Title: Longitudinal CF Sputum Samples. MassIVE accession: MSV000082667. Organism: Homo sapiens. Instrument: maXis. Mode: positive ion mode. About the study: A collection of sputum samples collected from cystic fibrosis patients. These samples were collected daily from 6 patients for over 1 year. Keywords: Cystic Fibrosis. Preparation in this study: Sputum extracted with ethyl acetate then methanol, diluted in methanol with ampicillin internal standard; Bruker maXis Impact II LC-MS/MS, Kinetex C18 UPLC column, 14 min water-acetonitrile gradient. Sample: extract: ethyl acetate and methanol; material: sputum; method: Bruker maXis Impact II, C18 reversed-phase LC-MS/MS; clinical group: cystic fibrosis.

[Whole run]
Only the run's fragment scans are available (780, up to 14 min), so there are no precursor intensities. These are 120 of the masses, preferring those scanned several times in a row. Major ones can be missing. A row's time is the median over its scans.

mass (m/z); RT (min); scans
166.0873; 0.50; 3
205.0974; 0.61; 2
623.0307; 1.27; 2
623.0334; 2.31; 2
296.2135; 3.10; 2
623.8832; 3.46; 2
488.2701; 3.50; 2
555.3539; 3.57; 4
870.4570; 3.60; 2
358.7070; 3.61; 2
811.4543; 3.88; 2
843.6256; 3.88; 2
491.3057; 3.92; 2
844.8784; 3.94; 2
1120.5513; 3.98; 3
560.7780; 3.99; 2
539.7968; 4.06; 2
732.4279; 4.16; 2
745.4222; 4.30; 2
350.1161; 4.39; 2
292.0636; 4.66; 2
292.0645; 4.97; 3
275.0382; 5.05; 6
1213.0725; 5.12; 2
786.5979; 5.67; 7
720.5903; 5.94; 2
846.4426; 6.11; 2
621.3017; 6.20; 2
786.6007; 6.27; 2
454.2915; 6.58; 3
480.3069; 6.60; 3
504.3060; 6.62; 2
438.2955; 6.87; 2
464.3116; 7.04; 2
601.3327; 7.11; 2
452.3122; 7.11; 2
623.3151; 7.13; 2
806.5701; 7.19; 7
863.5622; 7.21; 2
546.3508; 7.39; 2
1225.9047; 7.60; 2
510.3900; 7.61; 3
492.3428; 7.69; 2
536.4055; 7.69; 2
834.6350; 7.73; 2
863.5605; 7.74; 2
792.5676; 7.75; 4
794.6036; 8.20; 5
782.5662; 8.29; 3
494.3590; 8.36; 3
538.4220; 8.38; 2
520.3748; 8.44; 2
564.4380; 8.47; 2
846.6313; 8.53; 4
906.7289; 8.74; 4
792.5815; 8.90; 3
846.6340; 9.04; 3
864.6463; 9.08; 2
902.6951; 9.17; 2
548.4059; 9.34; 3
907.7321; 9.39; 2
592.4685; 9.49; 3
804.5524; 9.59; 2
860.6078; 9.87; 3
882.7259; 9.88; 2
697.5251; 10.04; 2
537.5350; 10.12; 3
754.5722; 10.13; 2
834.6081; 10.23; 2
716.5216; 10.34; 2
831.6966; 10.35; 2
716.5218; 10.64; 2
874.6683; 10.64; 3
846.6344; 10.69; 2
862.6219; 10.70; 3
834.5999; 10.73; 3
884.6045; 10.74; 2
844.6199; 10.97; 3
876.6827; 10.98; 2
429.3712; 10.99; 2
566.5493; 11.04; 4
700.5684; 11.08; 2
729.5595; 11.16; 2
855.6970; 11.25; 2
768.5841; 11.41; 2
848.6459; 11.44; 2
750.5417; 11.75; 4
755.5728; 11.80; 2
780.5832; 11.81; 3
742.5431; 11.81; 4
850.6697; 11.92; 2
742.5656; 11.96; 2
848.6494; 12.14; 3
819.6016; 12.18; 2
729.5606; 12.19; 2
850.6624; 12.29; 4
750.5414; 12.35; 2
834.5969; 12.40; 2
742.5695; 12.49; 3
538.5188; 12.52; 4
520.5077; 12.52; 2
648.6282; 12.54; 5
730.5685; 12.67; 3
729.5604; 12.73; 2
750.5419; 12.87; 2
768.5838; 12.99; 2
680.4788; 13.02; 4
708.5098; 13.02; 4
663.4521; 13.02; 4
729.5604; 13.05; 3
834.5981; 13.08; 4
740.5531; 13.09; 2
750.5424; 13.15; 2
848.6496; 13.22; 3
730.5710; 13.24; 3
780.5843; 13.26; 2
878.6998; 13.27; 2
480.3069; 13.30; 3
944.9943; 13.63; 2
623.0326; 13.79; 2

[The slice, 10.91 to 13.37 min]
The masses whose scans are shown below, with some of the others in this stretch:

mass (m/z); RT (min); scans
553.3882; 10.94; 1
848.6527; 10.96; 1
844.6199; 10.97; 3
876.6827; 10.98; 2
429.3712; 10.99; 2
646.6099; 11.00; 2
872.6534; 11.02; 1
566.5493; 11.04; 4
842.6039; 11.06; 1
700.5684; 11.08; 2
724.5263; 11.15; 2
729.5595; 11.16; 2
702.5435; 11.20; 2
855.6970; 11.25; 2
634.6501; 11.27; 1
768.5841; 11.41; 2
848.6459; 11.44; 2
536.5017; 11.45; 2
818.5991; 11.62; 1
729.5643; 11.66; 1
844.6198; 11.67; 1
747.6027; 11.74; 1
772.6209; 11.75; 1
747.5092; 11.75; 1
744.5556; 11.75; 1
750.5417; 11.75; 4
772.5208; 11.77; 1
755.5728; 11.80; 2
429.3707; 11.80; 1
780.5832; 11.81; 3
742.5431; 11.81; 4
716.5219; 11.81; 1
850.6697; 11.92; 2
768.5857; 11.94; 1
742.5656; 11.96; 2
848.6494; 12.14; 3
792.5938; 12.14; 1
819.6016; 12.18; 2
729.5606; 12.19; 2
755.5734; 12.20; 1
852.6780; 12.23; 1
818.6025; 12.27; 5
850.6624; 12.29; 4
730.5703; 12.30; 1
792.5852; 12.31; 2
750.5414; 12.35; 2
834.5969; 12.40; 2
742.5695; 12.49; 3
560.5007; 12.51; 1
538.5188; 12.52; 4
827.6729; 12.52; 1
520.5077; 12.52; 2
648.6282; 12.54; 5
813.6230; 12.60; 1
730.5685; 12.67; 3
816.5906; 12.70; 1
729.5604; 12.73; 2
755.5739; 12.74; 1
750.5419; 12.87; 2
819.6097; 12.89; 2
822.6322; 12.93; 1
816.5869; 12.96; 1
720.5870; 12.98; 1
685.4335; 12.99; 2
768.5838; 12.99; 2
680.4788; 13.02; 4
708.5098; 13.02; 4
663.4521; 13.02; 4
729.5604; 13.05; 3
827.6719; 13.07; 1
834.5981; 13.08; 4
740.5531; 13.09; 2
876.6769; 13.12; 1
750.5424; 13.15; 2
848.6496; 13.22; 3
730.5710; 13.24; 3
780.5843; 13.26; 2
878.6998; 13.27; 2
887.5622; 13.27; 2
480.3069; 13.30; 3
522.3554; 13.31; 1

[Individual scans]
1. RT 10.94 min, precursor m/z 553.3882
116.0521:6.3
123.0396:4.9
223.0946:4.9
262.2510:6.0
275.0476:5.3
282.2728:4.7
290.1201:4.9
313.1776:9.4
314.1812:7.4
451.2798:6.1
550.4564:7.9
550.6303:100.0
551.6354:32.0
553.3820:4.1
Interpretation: Tentative composition C30H58NaO5S+. A better scan would help confirm this. Much of the strong signal is not assigned to this ion.

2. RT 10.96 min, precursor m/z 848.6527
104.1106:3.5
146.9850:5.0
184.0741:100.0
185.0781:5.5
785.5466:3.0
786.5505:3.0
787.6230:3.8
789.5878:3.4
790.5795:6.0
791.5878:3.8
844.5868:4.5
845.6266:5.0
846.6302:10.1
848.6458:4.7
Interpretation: Tentatively the lipid PC O-42:6 (C50H90NO7P, [M+H]+). A better scan would help confirm this. (p = 0.69).
Assigned peaks:
146.9850 C4H4O4P+
848.6458 precursor

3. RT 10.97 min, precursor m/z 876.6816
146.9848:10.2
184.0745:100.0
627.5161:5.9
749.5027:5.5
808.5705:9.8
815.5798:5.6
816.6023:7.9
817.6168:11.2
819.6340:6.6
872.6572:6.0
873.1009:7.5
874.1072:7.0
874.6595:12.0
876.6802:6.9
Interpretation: Likely the lipid PC O-44:6 (C52H94NO7P, [M+H]+). (p = 0.77).
Assigned peaks:
146.9848 C4H4O4P+
876.6802 precursor

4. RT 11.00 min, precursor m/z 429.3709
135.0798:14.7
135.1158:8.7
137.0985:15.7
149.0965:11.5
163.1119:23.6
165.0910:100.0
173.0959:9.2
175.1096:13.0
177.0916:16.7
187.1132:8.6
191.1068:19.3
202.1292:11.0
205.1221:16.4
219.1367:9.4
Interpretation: Tentative composition C29H49O2+. (p = 0.75). Likely class: Prenol lipids.
Assigned peaks:
135.0798 C9H11O+
135.1158 C10H15+
149.0965 C10H13O+
163.1119 C11H15O+
165.0910 C10H13O2+
173.0959 C12H13O+
177.0916 C11H13O2+
191.1068 C12H15O2+
205.1221 C13H17O2+
219.1367 C14H19O2+

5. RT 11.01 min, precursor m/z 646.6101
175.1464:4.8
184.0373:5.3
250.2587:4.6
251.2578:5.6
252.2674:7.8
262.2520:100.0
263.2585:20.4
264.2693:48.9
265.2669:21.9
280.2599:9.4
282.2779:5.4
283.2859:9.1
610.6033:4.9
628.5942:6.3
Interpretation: Cer 42:3;O2, C42H79NO3, [M+H]+; ceramide by its class-specific fragments.
Assigned peaks:
175.1464 C13H19+
252.2674 C17H34N+
262.2520 C18H32N+
264.2693 C18H34N+
282.2779 C18H36NO+

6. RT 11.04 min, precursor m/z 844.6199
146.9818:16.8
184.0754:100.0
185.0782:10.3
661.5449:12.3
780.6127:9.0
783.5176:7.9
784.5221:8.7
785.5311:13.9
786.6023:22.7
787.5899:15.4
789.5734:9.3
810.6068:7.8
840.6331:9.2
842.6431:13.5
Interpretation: Tentatively the lipid PC O-42:8 (C50H86NO7P, [M+H]+). (p = 0.51).
Assigned peaks:
787.5899 C47H82NO6P+•
789.5734 C47H82O7P+ (C3H5N lost)

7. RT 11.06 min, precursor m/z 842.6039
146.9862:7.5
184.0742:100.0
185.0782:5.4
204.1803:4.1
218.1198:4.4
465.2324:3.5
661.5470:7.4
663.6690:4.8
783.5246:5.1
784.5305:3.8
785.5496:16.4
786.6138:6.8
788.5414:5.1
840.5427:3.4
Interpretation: Tentative composition C48H86NNaO7P+. This ion alone may not settle the call. (p = 0.70).
Assigned peaks:
783.5246 C45H77NaO7P+ (C3H9N lost)

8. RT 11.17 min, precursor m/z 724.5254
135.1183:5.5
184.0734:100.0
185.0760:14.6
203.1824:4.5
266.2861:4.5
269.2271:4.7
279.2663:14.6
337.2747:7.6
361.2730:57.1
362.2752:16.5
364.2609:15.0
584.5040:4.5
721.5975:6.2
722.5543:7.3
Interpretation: Tentative composition C39H76NNaO7P+. (p = 0.77). Likely class: Glycerophospholipids. This ion alone may not settle the call.
Assigned peaks:
269.2271 C20H29+
337.2747 C21H37O3+

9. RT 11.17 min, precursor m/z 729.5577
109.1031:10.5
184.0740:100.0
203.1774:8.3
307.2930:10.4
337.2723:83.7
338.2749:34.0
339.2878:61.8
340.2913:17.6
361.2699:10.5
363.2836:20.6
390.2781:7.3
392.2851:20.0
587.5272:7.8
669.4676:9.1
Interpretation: Tentative composition C41H79NO7P+. (p = 0.89) Likely class: Glycerophospholipids. What was isolated is the M+1 isotope of that ion.

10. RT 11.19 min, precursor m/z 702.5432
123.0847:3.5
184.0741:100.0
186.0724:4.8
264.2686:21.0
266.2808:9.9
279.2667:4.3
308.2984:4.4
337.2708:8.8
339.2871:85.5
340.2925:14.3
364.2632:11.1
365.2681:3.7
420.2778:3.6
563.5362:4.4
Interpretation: Tentative composition C39H77NO7P+. (p = 0.79).
Assigned peaks:
264.2686 C18H34N+
279.2667 C19H35O+
337.2708 C21H37O3+
339.2871 C21H39O3+
364.2632 C25H34NO+
563.5362 C37H71O3+ (C2H6NO4P lost)

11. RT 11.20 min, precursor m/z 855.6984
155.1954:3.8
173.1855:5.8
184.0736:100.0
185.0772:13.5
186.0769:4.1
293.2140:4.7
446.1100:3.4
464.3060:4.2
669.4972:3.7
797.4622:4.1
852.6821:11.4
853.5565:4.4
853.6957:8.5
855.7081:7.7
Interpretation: Tentatively the lipid PC O-42:3 (C50H96NO7P, [M+H]+). What was isolated is the M+1 isotope of that ion. (p = 0.60)

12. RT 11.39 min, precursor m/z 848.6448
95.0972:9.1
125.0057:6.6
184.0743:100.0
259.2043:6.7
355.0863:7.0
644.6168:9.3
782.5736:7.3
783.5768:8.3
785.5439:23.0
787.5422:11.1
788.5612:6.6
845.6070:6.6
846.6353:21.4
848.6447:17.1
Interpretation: Tentatively the lipid PC O-42:6 (C50H90NO7P, [M+H]+). A better scan would help confirm this. (p = 0.69).
Assigned peaks:
259.2043 C18H27O+
848.6447 precursor

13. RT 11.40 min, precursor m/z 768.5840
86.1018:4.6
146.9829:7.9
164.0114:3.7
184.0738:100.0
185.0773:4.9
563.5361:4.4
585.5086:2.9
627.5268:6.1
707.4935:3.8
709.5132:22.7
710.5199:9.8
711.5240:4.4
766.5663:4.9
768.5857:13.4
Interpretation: Likely the lipid PC O-36:4 (C44H82NO7P, [M+H]+). A better scan would help confirm this. (p = 0.71).
Assigned peaks:
146.9829 C4H4O4P+
563.5361 C37H71O3+
709.5132 C41H74O7P+ (C3H9N lost)
768.5857 precursor

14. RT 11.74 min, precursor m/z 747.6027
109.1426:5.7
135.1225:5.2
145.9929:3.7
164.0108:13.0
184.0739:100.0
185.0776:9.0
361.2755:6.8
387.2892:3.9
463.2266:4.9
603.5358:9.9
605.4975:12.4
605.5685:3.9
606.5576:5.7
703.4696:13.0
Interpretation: Tentative composition C41H84N2O7P+.
Assigned peaks:
164.0108 C4H7NO4P+
605.4975 C33H70N2O5P+ (C8H14O2 lost)
606.5576 C35H77NO4P+ (C6H7NO3 lost)

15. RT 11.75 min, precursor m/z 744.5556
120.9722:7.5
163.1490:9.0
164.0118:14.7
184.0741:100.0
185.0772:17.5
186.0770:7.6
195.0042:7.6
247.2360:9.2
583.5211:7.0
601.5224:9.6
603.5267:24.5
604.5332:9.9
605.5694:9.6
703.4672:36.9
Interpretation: Tentative composition C41H79NO8P+. (p = 0.76).
Assigned peaks:
195.0042 C5H8O6P+
583.5211 C36H72O3P+ (C5H7NO5 lost)

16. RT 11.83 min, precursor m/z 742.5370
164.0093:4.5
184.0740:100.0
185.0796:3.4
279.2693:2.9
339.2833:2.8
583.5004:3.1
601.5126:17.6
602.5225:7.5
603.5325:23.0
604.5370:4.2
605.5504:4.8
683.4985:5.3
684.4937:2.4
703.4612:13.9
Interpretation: The ion is C41H77NO8P+. (p = 0.99). Likely class: Glycerophospholipids.
Assigned peaks:
164.0093 C4H7NO4P+
602.5225 C35H73NO4P+ (C6H4O4 lost)
603.5325 C39H71O4+ (C2H6NO4P lost)
605.5504 C39H73O4+ (C2H4NO4P lost)
683.4985 C39H72O7P+ (C2H5NO lost)

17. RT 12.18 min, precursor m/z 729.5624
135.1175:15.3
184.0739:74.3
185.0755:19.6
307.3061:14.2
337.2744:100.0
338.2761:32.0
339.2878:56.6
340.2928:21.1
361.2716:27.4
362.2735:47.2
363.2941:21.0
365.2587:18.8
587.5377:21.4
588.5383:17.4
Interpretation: The ion is C41H79NO7P+. (p = 0.90) Likely class: Glycerophospholipids. What was isolated is the M+1 isotope of that ion.

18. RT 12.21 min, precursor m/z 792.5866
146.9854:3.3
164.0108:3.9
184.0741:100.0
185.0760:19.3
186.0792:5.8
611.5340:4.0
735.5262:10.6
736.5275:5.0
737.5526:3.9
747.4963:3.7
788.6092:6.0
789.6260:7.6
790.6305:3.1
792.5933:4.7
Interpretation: Ion C46H83NO7P+, likely [M+H]+ of C46H82NO7P; structure open. A better scan would help confirm this. (p = 0.83).
Assigned peaks:
735.5262 C43H76O7P+ (C3H7N lost)
792.5933 precursor

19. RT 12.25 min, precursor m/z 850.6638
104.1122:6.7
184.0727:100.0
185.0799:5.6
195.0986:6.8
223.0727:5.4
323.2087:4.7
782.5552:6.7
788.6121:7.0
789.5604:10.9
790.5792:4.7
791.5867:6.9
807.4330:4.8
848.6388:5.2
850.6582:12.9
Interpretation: Likely the lipid PC O-42:5 (C50H92NO7P, [M+H]+). (p = 0.87).
Assigned peaks:
185.0799 C9H13O4+
223.0727 C8H16O5P+
850.6582 precursor

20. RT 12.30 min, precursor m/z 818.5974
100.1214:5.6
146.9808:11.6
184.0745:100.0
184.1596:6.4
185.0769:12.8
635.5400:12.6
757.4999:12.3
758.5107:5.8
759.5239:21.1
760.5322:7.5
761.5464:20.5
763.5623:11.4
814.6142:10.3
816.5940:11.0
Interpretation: Likely the lipid PC O-40:7 (C48H84NO7P, [M+H]+). A better scan would help confirm this. (p = 0.73).
Assigned peaks:
761.5464 C45H78O7P+ (C3H7N lost)
763.5623 C45H80O7P+ (C3H5N lost)

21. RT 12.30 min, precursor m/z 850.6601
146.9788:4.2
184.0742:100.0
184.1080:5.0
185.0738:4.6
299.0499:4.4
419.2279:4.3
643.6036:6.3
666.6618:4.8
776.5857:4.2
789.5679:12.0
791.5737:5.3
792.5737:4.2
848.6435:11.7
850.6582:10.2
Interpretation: [M+H]+ of PC O-42:5, C50H92NO7P. A better scan would help confirm this. (p = 0.92).
Assigned peaks:
184.1080 C6H19NO3P+
643.6036 C43H79O3+
850.6582 precursor

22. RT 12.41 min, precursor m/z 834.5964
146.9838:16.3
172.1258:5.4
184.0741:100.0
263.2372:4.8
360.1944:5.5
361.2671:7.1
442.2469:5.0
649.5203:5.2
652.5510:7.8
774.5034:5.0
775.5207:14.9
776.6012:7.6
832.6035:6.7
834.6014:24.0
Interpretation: Ion C48H85NO8P+, likely [M+H]+ of C48H84NO8P; structure open. (p = 0.82). Likely class: Glycerophospholipids.
Assigned peaks:
146.9838 C4H4O4P+
263.2372 C18H31O+
775.5207 C45H76O8P+ (C3H9N lost)
834.6014 precursor

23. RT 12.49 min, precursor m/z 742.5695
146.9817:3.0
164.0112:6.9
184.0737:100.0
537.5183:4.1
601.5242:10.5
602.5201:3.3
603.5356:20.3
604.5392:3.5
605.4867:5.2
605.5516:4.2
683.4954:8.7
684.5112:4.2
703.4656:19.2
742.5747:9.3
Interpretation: Likely the lipid PC O-34:3 (C42H80NO7P, [M+H]+). (p = 0.78).
Assigned peaks:
164.0112 C4H7NO4P+
603.5356 C39H71O4+ (C3H10NO3P lost)
605.5516 C39H73O4+ (C3H8NO3P lost)
683.4954 C39H72O7P+ (C3H9N lost)
742.5747 precursor

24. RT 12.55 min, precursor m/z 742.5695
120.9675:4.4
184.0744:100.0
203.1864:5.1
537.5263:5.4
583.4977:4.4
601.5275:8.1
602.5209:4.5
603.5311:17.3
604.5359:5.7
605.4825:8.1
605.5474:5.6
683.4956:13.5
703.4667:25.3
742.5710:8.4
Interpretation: Likely the lipid PC O-34:3 (C42H80NO7P, [M+H]+). (p = 0.75).
Assigned peaks:
120.9675 C2H2O4P+
601.5275 C36H74O4P+ (C6H7NO3 lost)
603.5311 C39H71O4+ (C3H10NO3P lost)
605.5474 C39H73O4+ (C3H8NO3P lost)
683.4956 C39H72O7P+ (C3H9N lost)
742.5710 precursor

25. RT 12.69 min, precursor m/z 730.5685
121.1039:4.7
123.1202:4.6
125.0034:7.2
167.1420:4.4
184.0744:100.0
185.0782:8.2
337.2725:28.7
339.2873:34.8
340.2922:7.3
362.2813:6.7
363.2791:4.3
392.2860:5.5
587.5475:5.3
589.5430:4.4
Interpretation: Tentative composition C41H81NO7P+. (p = 0.58).
Assigned peaks:
167.1420 C11H19O+
337.2725 C21H37O3+
339.2873 C21H39O3+

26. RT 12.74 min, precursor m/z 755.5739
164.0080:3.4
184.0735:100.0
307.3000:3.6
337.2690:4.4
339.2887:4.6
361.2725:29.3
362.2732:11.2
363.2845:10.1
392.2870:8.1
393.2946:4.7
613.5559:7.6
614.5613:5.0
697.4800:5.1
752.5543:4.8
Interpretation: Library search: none. Tentative formulas, best first: C42H79N2O9+ 0.10.

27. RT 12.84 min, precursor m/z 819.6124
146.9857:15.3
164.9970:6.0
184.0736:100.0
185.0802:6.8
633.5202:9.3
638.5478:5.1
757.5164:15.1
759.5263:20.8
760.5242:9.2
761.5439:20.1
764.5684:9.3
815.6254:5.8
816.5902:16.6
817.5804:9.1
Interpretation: Tentatively the lipid PC O-40:7 (C48H84NO7P, [M+H]+). What was isolated is the M+1 isotope of that ion. (p = 0.55)

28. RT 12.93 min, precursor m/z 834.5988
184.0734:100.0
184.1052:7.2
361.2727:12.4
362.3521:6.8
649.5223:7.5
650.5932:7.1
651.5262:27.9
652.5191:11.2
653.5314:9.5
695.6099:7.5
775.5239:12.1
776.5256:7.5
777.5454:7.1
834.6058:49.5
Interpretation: Ion C48H85NO8P+, likely [M+H]+ of C48H84NO8P; structure open. (p = 0.96).
Assigned peaks:
361.2727 C23H37O3+
775.5239 C45H76O8P+ (C3H9N lost)
776.5256 C44H75NO8P+ (C4H10 lost)
777.5454 C45H78O8P+ (C3H7N lost)
834.6058 precursor

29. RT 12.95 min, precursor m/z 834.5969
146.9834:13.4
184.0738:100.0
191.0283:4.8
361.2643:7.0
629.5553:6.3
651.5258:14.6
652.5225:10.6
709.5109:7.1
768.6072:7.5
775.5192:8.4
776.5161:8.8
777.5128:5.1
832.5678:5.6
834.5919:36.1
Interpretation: Ion C48H85NO8P+, likely [M+H]+ of C48H84NO8P; structure open. (p = 0.85). Likely class: Glycerophospholipids.
Assigned peaks:
146.9834 C4H4O4P+
709.5109 C41H74O7P+ (C7H11NO lost)
776.5161 C44H75NO8P+ (C4H10 lost)
834.5919 precursor

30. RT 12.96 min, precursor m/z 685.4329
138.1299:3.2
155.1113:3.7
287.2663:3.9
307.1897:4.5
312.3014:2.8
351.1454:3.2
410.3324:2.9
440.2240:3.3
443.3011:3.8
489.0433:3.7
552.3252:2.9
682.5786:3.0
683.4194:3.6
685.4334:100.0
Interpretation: Tentative composition C42H63NaO4P+. A better scan would help confirm this.

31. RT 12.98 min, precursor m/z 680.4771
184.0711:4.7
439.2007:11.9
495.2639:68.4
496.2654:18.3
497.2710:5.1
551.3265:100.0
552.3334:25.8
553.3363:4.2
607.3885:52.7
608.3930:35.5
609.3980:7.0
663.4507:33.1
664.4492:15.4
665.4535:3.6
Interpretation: Tentatively Tris(2,4-di-tert-butylphenyl)phosphate, CC(C)(C)c1ccc(OP(=O)(Oc2ccc(C(C)(C)C)cc2C(C)(C)C)Oc2ccc(C(C)(C)C)cc2C(C)(C)C)c(C(C)(C)C)c1 (C42H63O4P, [M+NH4]+). (p = 0.63). Likely class: Organic phosphoric acids and derivatives.
Assigned peaks:
439.2007 C26H32O4P+
495.2639 C30H40O4P+ (C12H27N lost)
551.3265 C34H48O4P+ (C8H19N lost)
552.3334 C34H49O4P+•
607.3885 C38H56O4P+ (C4H11N lost)
608.3930 C38H57O4P+•
663.4507 C42H64O4P+ (NH3 lost)
664.4492 C41H63NO4P+ (CH4 lost)
Candidates for C42H63O4P [M+NH4]+, with the chance of each:
Tris(2,4-di-tert-butylphenyl)phosphate, CC(C)(C)c1ccc(OP(=O)(Oc2ccc(C(C)(C)C)cc2C(C)(C)C)Oc2ccc(C(C)(C)C)cc2C(C)(C)C)c(C(C)(C)C)c1 0.63
not listed 0.37

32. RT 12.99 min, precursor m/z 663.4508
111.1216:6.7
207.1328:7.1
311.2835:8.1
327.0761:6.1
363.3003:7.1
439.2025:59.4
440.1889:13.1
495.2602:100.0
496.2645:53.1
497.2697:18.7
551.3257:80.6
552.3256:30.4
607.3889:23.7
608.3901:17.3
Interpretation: Appears at about the same time as scan 31, and together they fit one molecule, C42H63O4P, as [M+NH4]+ there and [M+H]+ here. Tentatively Tris(2,4-di-tert-butylphenyl)phosphate, CC(C)(C)c1ccc(OP(=O)(Oc2ccc(C(C)(C)C)cc2C(C)(C)C)Oc2ccc(C(C)(C)C)cc2C(C)(C)C)c(C(C)(C)C)c1 (C42H63O4P, [M+H]+). Much of the strong signal is not assigned to this ion.

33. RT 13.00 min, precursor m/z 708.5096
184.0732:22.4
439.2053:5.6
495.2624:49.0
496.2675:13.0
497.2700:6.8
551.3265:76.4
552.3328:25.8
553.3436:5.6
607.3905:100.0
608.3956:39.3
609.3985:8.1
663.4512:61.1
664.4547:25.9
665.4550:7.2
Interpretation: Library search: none. Tentative formulas, best first: C37H76NO7P2+ 0.12. Precursor loses C2H7N to 663.4512.

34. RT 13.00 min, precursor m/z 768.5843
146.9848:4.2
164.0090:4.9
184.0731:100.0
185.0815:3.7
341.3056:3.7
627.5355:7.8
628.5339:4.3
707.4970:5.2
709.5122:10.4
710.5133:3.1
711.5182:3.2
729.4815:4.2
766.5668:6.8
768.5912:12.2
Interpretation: Tentative composition C44H83NO7P+. (p = 0.88). Likely class: Glycerophospholipids.
Assigned peaks:
146.9848 C4H4O4P+
627.5355 C41H71O4+
709.5122 C41H74O7P+ (C3H9N lost)
768.5912 precursor

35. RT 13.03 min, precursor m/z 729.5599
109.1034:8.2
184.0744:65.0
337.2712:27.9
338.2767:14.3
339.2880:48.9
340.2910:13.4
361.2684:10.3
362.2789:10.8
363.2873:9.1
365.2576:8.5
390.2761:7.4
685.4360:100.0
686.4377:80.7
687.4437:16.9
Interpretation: Tentative composition C41H79NO7P+. What was isolated is the M+1 isotope of that ion.

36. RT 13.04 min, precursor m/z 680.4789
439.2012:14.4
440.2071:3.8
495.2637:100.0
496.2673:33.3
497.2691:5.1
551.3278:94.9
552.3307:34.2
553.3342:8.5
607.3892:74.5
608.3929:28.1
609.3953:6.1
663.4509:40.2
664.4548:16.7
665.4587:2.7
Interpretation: Tentatively Tris(2,4-di-tert-butylphenyl)phosphate, CC(C)(C)c1ccc(OP(=O)(Oc2ccc(C(C)(C)C)cc2C(C)(C)C)Oc2ccc(C(C)(C)C)cc2C(C)(C)C)c(C(C)(C)C)c1 (C42H63O4P, [M+NH4]+). (p = 0.63). Likely class: Organic phosphoric acids and derivatives.
Assigned peaks:
439.2012 C26H32O4P+
495.2637 C30H40O4P+ (C12H27N lost)
551.3278 C34H48O4P+ (C8H19N lost)
607.3892 C38H56O4P+ (C4H11N lost)
663.4509 C42H64O4P+ (NH3 lost)
Candidates for C42H63O4P [M+NH4]+, with the chance of each:
Tris(2,4-di-tert-butylphenyl)phosphate, CC(C)(C)c1ccc(OP(=O)(Oc2ccc(C(C)(C)C)cc2C(C)(C)C)Oc2ccc(C(C)(C)C)cc2C(C)(C)C)c(C(C)(C)C)c1 0.63
not listed 0.37

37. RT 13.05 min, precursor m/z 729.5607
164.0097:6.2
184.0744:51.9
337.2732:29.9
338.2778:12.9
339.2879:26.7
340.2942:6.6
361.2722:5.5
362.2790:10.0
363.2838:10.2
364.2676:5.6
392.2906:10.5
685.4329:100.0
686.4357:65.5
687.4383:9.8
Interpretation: Tentative composition C41H79NO7P+. What was isolated is the M+1 isotope of that ion.

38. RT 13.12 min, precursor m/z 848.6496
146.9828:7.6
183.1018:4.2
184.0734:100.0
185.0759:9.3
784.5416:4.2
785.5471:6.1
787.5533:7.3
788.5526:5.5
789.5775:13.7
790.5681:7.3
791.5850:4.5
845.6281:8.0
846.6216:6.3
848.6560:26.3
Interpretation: Tentatively the lipid PC O-42:6 (C50H90NO7P, [M+H]+). A better scan would help confirm this. (p = 0.69).
Assigned peaks:
146.9828 C4H4O4P+
183.1018 C10H15O3+
789.5775 C47H82O7P+ (C3H9N lost)
790.5681 C46H81NO7P+ (C4H10 lost)
848.6560 precursor

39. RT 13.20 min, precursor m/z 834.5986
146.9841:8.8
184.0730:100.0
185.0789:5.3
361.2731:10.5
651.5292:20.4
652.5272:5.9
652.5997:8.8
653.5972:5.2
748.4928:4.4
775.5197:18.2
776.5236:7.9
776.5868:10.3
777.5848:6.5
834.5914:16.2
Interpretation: Ion C48H85NO8P+, likely [M+H]+ of C48H84NO8P; structure open. (p = 0.91). Likely class: Glycerophospholipids. A better scan would help confirm this.
Assigned peaks:
146.9841 C4H4O4P+
361.2731 C23H37O3+
652.5997 C44H78NO2+ (C4H7O6P lost)
748.4928 C42H71NO8P+ (C6H14 lost)
775.5197 C45H76O8P+ (C3H9N lost)
834.5914 precursor

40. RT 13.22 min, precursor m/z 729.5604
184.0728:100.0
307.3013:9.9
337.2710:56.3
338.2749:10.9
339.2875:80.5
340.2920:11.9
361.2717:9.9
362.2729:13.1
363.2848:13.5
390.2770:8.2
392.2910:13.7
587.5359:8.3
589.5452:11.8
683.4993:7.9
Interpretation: The ion is C41H79NO7P+. (p = 0.96) Likely class: Glycerophospholipids. What was isolated is the M+1 isotope of that ion.

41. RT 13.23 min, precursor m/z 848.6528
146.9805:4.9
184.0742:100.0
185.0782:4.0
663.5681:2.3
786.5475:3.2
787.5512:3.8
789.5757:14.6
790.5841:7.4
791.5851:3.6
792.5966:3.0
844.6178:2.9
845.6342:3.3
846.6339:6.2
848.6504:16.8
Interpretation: Tentative composition C48H92NNaO7P+. A better scan would help confirm this. (p = 0.78).
Assigned peaks:
146.9805 C2H5NaO4P+
789.5757 C45H83NaO7P+ (C3H9N lost)
848.6504 precursor

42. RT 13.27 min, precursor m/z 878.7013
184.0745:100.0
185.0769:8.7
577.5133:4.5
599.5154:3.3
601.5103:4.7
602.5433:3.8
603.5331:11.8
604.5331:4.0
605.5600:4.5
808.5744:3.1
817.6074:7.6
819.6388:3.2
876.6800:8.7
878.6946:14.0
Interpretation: Likely the lipid PC O-44:5 (C52H96NO7P, [M+H]+). (p = 0.80).
Assigned peaks:
603.5331 C39H71O4+
878.6946 precursor

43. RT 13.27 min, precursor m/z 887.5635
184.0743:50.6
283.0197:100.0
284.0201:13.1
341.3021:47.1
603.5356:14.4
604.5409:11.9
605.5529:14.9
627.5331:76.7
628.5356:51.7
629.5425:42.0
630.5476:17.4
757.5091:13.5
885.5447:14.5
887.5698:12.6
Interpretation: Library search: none. No confident formula.

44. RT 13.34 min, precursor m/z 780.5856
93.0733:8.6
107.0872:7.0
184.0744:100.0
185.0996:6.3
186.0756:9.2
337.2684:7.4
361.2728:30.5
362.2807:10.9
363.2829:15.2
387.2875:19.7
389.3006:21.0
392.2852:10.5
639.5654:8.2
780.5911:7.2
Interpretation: Tentative composition C45H83NO7P+. (p = 0.89). Likely class: Glycerophospholipids.
Assigned peaks:
186.0756 C8H12NO4+
361.2728 C23H37O3+
387.2875 C25H39O3+
639.5654 C43H75O3+ (C2H8NO4P lost)
780.5911 precursor

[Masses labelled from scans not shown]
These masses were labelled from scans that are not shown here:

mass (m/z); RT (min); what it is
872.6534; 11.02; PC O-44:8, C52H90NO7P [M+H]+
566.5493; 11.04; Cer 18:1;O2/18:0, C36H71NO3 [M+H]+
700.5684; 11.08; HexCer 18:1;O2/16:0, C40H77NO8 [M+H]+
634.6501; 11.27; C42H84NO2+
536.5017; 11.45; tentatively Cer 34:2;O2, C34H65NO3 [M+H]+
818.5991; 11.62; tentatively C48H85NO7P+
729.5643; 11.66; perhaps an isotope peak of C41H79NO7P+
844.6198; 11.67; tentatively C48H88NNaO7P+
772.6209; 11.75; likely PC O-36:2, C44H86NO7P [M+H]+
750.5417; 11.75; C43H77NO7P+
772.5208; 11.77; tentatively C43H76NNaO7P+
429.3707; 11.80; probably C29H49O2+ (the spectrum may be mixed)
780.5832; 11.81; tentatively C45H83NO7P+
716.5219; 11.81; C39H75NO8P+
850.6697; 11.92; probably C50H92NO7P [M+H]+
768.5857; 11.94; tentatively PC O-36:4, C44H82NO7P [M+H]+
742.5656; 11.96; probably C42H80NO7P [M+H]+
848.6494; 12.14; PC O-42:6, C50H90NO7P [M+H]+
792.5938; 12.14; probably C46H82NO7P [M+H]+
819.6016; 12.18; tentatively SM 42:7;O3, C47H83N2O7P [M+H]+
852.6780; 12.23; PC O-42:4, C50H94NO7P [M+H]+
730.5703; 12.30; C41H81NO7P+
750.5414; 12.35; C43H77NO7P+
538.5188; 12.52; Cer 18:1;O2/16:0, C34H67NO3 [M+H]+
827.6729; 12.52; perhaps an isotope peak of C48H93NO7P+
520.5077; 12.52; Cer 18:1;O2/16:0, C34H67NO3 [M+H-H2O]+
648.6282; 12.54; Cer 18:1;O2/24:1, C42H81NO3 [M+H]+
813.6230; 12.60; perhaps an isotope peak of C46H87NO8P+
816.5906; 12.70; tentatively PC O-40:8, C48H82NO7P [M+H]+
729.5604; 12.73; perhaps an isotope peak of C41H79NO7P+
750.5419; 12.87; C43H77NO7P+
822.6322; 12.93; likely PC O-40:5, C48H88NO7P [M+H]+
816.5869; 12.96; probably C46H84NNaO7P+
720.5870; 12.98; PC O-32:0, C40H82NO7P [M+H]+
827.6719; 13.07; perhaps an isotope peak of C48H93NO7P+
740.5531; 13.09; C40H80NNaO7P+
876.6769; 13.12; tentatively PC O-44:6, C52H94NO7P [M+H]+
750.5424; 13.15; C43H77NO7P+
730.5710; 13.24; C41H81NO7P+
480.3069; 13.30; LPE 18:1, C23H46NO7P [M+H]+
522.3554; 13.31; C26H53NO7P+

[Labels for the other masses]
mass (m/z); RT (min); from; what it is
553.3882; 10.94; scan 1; tentatively C30H58NaO5S+ (the spectrum may be mixed)
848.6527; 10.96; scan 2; tentatively PC O-42:6, C50H90NO7P [M+H]+
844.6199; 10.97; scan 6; tentatively PC O-42:8, C50H86NO7P [M+H]+
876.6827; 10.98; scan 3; likely PC O-44:6, C52H94NO7P [M+H]+
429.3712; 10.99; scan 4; tentatively C29H49O2+
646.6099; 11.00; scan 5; Cer 42:3;O2, C42H79NO3 [M+H]+
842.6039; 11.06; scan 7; tentatively C48H86NNaO7P+
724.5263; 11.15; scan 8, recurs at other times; tentatively C39H76NNaO7P+ (perhaps background, or a peak's tail)
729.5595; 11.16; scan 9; perhaps an isotope peak of C41H79NO7P+
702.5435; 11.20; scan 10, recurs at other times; tentatively C39H77NO7P+ (perhaps background, or a peak's tail)
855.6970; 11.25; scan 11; perhaps an isotope peak of C50H97NO7P+
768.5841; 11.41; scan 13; likely PC O-36:4, C44H82NO7P [M+H]+
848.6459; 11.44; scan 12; tentatively PC O-42:6, C50H90NO7P [M+H]+
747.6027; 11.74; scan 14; tentatively C41H84N2O7P+
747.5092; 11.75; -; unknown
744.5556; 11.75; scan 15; tentatively C41H79NO8P+
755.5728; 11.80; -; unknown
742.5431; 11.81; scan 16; C41H77NO8P+
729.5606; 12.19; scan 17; perhaps an isotope peak of C41H79NO7P+
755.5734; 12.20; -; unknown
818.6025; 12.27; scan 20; likely PC O-40:7, C48H84NO7P [M+H]+
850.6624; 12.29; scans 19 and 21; likely PC O-42:5, C50H92NO7P [M+H]+
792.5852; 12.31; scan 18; probably C46H82NO7P [M+H]+
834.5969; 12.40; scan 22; probably C48H84NO8P [M+H]+
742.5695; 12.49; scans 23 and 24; likely PC O-34:3, C42H80NO7P [M+H]+
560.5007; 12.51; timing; probably [M+Na]+ of the molecule that gives 538.5188 (Cer 18:1;O2/16:0)
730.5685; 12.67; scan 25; tentatively C41H81NO7P+
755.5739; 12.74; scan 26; unknown
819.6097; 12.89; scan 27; perhaps an isotope peak of C48H85NO7P+
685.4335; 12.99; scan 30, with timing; probably [M+Na]+ of the molecule that gives 663.4521 (tentatively Tris(2,4-di-tert-butylphenyl)phosphate), usually a lab contaminant
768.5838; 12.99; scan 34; tentatively C44H83NO7P+
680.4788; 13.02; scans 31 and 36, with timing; probably [M+NH4]+ of the molecule that gives 663.4521 (tentatively Tris(2,4-di-tert-butylphenyl)phosphate), usually a lab contaminant
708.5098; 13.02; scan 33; unknown
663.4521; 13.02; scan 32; tentatively Tris(2,4-di-tert-butylphenyl)phosphate, C42H63O4P [M+H]+ (the spectrum may be mixed), usually a lab contaminant
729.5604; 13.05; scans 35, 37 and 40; perhaps an isotope peak of C41H79NO7P+
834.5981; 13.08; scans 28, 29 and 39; probably C48H84NO8P [M+H]+
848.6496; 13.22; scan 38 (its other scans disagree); tentatively PC O-42:6, C50H90NO7P [M+H]+
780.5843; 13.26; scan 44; tentatively C45H83NO7P+
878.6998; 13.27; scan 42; likely PC O-44:5, C52H96NO7P [M+H]+
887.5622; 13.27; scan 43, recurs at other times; unknown (perhaps background, or a peak's tail)

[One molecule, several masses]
- At 12.52 min, 2 masses probably come from one molecule, Cer 18:1;O2/16:0 (C34H67NO3): 538.5188 [M+H]+ and 560.5007 [M+Na]+.
- At 13.02 min, 3 masses probably come from one molecule, tentatively Tris(2,4-di-tert-butylphenyl)phosphate (C42H63O4P), usually a lab contaminant: 663.4521 [M+H]+, 685.4335 [M+Na]+ and 680.4788 [M+NH4]+.